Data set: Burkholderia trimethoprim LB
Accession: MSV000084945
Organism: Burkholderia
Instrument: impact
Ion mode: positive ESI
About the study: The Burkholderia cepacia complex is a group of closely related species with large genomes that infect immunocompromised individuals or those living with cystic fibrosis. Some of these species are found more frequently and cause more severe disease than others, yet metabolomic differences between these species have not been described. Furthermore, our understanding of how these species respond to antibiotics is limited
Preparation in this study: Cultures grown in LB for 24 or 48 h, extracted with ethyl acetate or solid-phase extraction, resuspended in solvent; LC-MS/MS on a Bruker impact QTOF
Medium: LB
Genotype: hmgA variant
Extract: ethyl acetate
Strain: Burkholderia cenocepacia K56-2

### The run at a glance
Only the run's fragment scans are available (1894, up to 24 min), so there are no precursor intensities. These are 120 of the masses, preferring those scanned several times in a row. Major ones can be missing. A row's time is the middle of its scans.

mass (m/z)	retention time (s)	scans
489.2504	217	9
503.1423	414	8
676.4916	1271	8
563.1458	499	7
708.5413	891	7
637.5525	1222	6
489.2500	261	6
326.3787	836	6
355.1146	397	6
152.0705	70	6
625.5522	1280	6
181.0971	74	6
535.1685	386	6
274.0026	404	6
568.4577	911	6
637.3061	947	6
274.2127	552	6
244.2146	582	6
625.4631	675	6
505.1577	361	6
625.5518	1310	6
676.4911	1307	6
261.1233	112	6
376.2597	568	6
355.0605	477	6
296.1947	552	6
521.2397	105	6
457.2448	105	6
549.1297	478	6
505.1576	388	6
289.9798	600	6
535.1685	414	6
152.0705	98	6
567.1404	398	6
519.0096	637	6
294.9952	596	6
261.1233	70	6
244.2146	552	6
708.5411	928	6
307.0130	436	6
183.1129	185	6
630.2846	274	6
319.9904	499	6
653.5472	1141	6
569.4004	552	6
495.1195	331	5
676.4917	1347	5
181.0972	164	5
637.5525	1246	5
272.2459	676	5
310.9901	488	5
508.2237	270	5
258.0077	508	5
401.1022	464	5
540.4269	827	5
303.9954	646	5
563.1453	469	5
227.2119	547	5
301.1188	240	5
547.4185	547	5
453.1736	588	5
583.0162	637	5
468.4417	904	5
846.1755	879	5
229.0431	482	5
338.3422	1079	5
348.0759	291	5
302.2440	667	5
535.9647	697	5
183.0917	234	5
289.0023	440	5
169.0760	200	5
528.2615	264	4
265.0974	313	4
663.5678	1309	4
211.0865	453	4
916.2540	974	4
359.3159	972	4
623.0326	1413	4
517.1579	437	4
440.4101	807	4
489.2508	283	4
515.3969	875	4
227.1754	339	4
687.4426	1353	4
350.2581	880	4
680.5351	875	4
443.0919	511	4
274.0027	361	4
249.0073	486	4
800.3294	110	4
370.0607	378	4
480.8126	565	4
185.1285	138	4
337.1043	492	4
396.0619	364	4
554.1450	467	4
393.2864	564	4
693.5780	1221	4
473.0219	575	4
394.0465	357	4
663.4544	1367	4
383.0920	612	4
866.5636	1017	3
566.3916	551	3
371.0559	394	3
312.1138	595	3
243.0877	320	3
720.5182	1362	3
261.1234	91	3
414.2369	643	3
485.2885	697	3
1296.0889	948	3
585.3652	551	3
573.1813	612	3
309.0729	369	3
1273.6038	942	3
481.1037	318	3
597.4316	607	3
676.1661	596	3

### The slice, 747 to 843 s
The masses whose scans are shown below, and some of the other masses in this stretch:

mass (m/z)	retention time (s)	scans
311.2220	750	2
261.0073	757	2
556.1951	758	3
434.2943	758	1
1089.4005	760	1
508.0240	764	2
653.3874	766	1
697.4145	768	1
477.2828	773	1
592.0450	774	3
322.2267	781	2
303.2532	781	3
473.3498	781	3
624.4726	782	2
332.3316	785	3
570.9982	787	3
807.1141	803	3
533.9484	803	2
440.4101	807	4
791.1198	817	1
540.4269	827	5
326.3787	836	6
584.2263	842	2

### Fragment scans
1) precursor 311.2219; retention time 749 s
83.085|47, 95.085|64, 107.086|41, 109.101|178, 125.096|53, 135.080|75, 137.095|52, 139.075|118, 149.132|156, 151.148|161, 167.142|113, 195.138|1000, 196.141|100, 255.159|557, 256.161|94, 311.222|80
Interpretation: Ion formula C18H31O4+; adduct and structure open. Estimated probability 0.98.
Peaks: 311.222 = C18H31O4+ precursor; 255.159 = C14H23O4+ (loss of C4H8); 195.138 = C12H19O2+; 167.142 = C11H19O+; 151.148 = C11H19+; 149.132 = C11H17+; 139.075 = C8H11O2+; 137.095 = C9H13O+; 135.080 = C9H11O+; 125.096 = C8H13O+; 109.101 = C8H13+; 107.086 = C8H11+; 95.085 = C7H11+; 83.085 = C6H11+

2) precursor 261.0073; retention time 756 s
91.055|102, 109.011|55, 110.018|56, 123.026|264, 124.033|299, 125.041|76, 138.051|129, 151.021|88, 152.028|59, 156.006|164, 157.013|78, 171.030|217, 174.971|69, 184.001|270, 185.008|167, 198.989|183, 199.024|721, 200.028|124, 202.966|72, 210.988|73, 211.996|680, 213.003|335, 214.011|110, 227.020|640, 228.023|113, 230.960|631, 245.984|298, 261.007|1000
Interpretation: Likely formula C10H12O2S3 ([M+H]+, ion C10H13O2S3+). Estimated probability 1.00.
Peaks: 261.007 = C10H13O2S3+ precursor; 230.960 = C8H7O2S3+ (loss of C2H6); 227.020 = C10H11O2S2+ (loss of H2S); 214.011 = C9H10O2S2+•; 213.003 = C9H9O2S2+ (loss of CH4S); 211.996 = C9H8O2S2+•; 210.988 = C9H7O2S2+; 202.966 = C7H7OS3+ (loss of C3H6O); 199.024 = C9H11OS2+ (loss of CH2OS); 198.989 = C8H7O2S2+ (loss of C2H6S); 185.008 = C8H9OS2+ (loss of C2H4OS); 184.001 = C8H8OS2+•; 174.971 = C6H7S3+ (loss of C4H6O2); 171.030 = C8H11S2+ (loss of C2H2O2S); 157.013 = C7H9S2+; 156.006 = C7H8S2+•; 151.021 = C8H7OS+; 125.041 = C7H9S+; 124.033 = C7H8S+•; 123.026 = C7H7S+; 109.011 = C6H5S+; 91.055 = C7H7+

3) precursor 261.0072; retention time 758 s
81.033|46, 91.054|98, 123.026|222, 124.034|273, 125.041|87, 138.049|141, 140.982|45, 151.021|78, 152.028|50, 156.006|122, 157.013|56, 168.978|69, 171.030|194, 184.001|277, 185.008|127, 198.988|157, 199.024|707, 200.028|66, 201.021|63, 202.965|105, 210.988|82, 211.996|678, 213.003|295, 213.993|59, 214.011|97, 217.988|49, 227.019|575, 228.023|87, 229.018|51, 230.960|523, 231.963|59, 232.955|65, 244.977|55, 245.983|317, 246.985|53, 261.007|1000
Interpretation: Likely formula C10H12O2S3 ([M+H]+, ion C10H13O2S3+). Estimated probability 1.00.
Peaks: 261.007 = C10H13O2S3+ precursor; 245.983 = C9H10O2S3+•; 230.960 = C8H7O2S3+ (loss of C2H6); 227.019 = C10H11O2S2+ (loss of H2S); 214.011 = C9H10O2S2+•; 213.003 = C9H9O2S2+ (loss of CH4S); 211.996 = C9H8O2S2+•; 210.988 = C9H7O2S2+; 202.965 = C7H7OS3+ (loss of C3H6O); 199.024 = C9H11OS2+ (loss of CH2OS); 198.988 = C8H7O2S2+ (loss of C2H6S); 185.008 = C8H9OS2+ (loss of C2H4OS); 184.001 = C8H8OS2+•; 171.030 = C8H11S2+ (loss of C2H2O2S); 168.978 = C7H5OS2+ (loss of C3H8OS); 156.006 = C7H8S2+•; 151.021 = C8H7OS+; 140.982 = C6H5S2+; 138.049 = C8H10S+•; 125.041 = C7H9S+; 124.034 = C7H8S+•; 123.026 = C7H7S+; 91.054 = C7H7+; 81.033 = C5H5O+

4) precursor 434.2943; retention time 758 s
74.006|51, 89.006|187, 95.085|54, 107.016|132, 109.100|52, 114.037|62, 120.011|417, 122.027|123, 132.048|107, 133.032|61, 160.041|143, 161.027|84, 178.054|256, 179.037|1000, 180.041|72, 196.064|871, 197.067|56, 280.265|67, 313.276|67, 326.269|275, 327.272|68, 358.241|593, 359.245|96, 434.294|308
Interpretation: Likely formula C22H43NO5S ([M+H]+, ion C22H44NO5S+). Estimated probability 0.98. Likely class: Carboxylic acids and derivatives.
Peaks: 434.294 = C22H44NO5S+ precursor; 358.241 = C19H36NO3S+ (loss of C3H8O2); 326.269 = C19H36NO3+; 196.064 = C6H14NO4S+; 179.037 = C6H11O4S+; 178.054 = C6H12NO3S+; 161.027 = C6H9O3S+; 133.032 = C5H9O2S+; 132.048 = C5H10NOS+; 122.027 = C3H8NO2S+; 120.011 = C3H6NO2S+; 114.037 = C5H8NS+; 109.100 = C8H13+; 107.016 = C3H7O2S+; 95.085 = C7H11+; 89.006 = C3H5OS+; 74.006 = C2H4NS+
Possible structures for C22H43NO5S [M+H]+ (probability): 0.50 CCCCCCCCCCCCCCCC(=O)NC(CSCC(O)CO)C(=O)O; 0.09 CCCCCCCCCCCCCCCC(=O)NC(CSC(CO)CO)C(=O)O; 0.41 not listed

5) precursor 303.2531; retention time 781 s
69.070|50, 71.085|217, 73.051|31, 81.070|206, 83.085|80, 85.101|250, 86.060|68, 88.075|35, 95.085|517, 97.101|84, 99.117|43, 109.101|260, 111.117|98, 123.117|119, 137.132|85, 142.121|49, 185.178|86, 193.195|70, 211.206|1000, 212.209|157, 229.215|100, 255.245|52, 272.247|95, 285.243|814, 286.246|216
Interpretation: Level 3: C17H34O4 | [M+H]+ | MG 14:0 or isomer.
Peaks: 285.243 = C17H33O3+ (loss of H2O); 229.215 = C14H29O2+ (loss of C3H6O2); 211.206 = C14H27O+ (loss of C3H8O3); 193.195 = C14H25+; 137.132 = C10H17+; 123.117 = C9H15+; 111.117 = C8H15+; 109.101 = C8H13+; 99.117 = C7H15+; 97.101 = C7H13+; 95.085 = C7H11+; 85.101 = C6H13+; 83.085 = C6H11+; 81.070 = C6H9+

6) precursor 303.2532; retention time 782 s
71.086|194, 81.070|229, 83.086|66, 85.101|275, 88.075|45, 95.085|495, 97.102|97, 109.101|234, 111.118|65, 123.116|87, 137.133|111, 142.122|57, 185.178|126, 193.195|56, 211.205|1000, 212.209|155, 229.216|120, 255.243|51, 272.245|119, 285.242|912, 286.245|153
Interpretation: C17H34O4, [M+H]+: MG 14:0 or an isomer (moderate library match). The spectrum gives chain length, not branching or attachment site.
Peaks: 285.242 = C17H33O3+ (loss of H2O); 229.216 = C14H29O2+ (loss of C3H6O2); 211.205 = C14H27O+ (loss of C3H8O3); 193.195 = C14H25+; 137.133 = C10H17+; 123.116 = C9H15+; 109.101 = C8H13+; 97.102 = C7H13+; 95.085 = C7H11+; 85.101 = C6H13+; 83.086 = C6H11+; 81.070 = C6H9+

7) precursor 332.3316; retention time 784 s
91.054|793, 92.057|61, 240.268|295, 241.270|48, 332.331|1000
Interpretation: Benzyl-dimethyl-tetradecylammonium, CCCCCCCCCCCCCC[N+](C)(C)Cc1ccccc1 or a close isomer (C23H42N, [M]+). Estimated probability 0.95.
Peaks: 332.331 = C23H42N+ precursor; 240.268 = C16H34N+ (loss of C7H8); 91.054 = C7H7+

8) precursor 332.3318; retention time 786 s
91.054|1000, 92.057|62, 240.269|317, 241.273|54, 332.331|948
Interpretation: Benzyl-dimethyl-tetradecylammonium, CCCCCCCCCCCCCC[N+](C)(C)Cc1ccccc1 or a close isomer (C23H42N, [M]+). Estimated probability 0.94. Likely class: Benzene and substituted derivatives.
Peaks: 332.331 = C23H42N+ precursor; 240.269 = C16H34N+ (loss of C7H8); 91.054 = C7H7+

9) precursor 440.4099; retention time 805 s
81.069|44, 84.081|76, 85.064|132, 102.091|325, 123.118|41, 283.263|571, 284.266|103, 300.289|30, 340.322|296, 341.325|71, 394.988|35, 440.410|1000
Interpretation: Likely formula C27H53NO3 ([M+H]+, ion C27H54NO3+). Estimated probability 0.93.
Peaks: 440.410 = C27H54NO3+ precursor; 300.289 = C18H38NO2+; 283.263 = C18H35O2+; 102.091 = C5H12NO+; 85.064 = C5H9O+; 84.081 = C5H10N+; 81.069 = C6H9+
Possible structures for C27H53NO3 [M+H]+ (probability): 0.21 CCCCCCCCCCCCCCCC(=O)OCCN1C(C)(C)CC(O)CC1(C)C (in silico); 0.79 not listed

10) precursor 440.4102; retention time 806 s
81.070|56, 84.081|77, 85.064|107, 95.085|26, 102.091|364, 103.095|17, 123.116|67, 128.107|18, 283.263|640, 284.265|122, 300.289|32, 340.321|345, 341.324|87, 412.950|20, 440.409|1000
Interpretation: Likely formula C27H53NO3 ([M+H]+, ion C27H54NO3+). Estimated probability 0.95.
Peaks: 440.409 = C27H54NO3+ precursor; 340.321 = C21H42NO2+; 300.289 = C18H38NO2+; 283.263 = C18H35O2+; 123.116 = C9H15+; 102.091 = C5H12NO+; 95.085 = C7H11+; 85.064 = C5H9O+; 84.081 = C5H10N+; 81.070 = C6H9+
Possible structures for C27H53NO3 [M+H]+ (probability): 0.20 CCCCCCCCCCCCCCCC(=O)OCCN1C(C)(C)CC(O)CC1(C)C (in silico); 0.80 not listed

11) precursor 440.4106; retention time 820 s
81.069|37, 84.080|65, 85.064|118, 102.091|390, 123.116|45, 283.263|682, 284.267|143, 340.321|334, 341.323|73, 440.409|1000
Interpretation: Likely formula C27H53NO3 ([M+H]+, ion C27H54NO3+). Estimated probability 0.93.
Peaks: 440.409 = C27H54NO3+ precursor; 340.321 = C21H42NO2+; 283.263 = C18H35O2+; 123.116 = C9H15+; 102.091 = C5H12NO+; 85.064 = C5H9O+; 84.080 = C5H10N+; 81.069 = C6H9+
Possible structures for C27H53NO3 [M+H]+ (probability): 0.21 CCCCCCCCCCCCCCCC(=O)OCCN1C(C)(C)CC(O)CC1(C)C (in silico); 0.79 not listed

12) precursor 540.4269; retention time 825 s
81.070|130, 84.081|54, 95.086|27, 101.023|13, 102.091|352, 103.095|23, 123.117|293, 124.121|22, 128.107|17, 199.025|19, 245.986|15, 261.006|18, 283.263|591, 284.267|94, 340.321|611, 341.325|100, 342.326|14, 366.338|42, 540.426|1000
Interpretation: Likely formula C31H57NO6 ([M+H]+, ion C31H58NO6+). Estimated probability 0.95.
Peaks: 540.426 = C31H58NO6+ precursor; 340.321 = C21H42NO2+; 283.263 = C18H35O2+; 123.117 = C9H15+; 102.091 = C5H12NO+; 95.086 = C7H11+; 84.081 = C5H10N+; 81.070 = C6H9+
Possible structures for C31H57NO6 [M+H]+ (probability): 0.23 CCCCCCCCCCCCCCCC(=O)OCCN1C(C)(C)CC(OC(=O)CCC(=O)O)CC1(C)C (in silico); 0.77 not listed

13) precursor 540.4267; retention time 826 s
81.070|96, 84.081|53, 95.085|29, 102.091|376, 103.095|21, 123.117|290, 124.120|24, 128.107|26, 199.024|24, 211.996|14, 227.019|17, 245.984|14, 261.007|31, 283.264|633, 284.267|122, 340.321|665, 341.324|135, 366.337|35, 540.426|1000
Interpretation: Likely formula C31H57NO6 ([M+H]+, ion C31H58NO6+). Estimated probability 0.94. Likely class: Fatty Acyls.
Peaks: 540.426 = C31H58NO6+ precursor; 366.337 = C23H44NO2+; 340.321 = C21H42NO2+; 283.264 = C18H35O2+; 123.117 = C9H15+; 102.091 = C5H12NO+; 95.085 = C7H11+; 84.081 = C5H10N+; 81.070 = C6H9+
Possible structures for C31H57NO6 [M+H]+ (probability): 0.23 CCCCCCCCCCCCCCCC(=O)OCCN1C(C)(C)CC(OC(=O)CCC(=O)O)CC1(C)C (in silico); 0.77 not listed

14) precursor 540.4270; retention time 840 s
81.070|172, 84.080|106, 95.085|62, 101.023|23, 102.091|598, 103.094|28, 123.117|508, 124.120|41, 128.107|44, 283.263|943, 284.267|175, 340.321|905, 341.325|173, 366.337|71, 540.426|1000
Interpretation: Likely formula C31H57NO6 ([M+H]+, ion C31H58NO6+). Estimated probability 0.95.
Peaks: 540.426 = C31H58NO6+ precursor; 366.337 = C23H44NO2+; 340.321 = C21H42NO2+; 283.263 = C18H35O2+; 128.107 = C7H14NO+; 123.117 = C9H15+; 102.091 = C5H12NO+; 95.085 = C7H11+; 84.080 = C5H10N+; 81.070 = C6H9+
Possible structures for C31H57NO6 [M+H]+ (probability): 0.23 CCCCCCCCCCCCCCCC(=O)OCCN1C(C)(C)CC(OC(=O)CCC(=O)O)CC1(C)C (in silico); 0.77 not listed

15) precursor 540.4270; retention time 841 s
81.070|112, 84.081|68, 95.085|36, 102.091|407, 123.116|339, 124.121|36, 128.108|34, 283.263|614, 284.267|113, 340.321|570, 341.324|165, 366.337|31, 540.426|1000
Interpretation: Likely formula C31H57NO6 ([M+H]+, ion C31H58NO6+). Estimated probability 0.95. Likely class: Fatty Acyls.
Peaks: 540.426 = C31H58NO6+ precursor; 366.337 = C23H44NO2+; 340.321 = C21H42NO2+; 283.263 = C18H35O2+; 123.116 = C9H15+; 102.091 = C5H12NO+; 95.085 = C7H11+; 84.081 = C5H10N+; 81.070 = C6H9+
Possible structures for C31H57NO6 [M+H]+ (probability): 0.23 CCCCCCCCCCCCCCCC(=O)OCCN1C(C)(C)CC(OC(=O)CCC(=O)O)CC1(C)C (in silico); 0.77 not listed

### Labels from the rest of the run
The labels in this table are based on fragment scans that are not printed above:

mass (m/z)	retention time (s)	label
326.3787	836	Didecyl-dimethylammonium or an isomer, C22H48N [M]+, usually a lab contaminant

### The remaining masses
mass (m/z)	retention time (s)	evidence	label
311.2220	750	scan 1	C18H31O4+
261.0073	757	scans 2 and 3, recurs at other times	probably C10H12O2S3 [M+H]+ (perhaps background, or a peak's tail)
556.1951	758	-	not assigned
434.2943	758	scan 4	probably C22H43NO5S [M+H]+
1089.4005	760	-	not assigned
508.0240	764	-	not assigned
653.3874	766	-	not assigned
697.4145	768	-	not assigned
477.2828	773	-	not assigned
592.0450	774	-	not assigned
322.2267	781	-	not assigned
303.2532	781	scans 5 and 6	tentatively MG 14:0 or an isomer, C17H34O4 [M+H]+
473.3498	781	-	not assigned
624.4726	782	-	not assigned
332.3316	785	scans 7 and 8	Benzyl-dimethyl-tetradecylammonium or an isomer, C23H42N [M]+, usually a lab contaminant
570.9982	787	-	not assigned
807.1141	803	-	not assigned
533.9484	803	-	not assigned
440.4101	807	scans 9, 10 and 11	probably C27H53NO3 [M+H]+
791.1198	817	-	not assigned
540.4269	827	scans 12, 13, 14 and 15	probably C31H57NO6 [M+H]+
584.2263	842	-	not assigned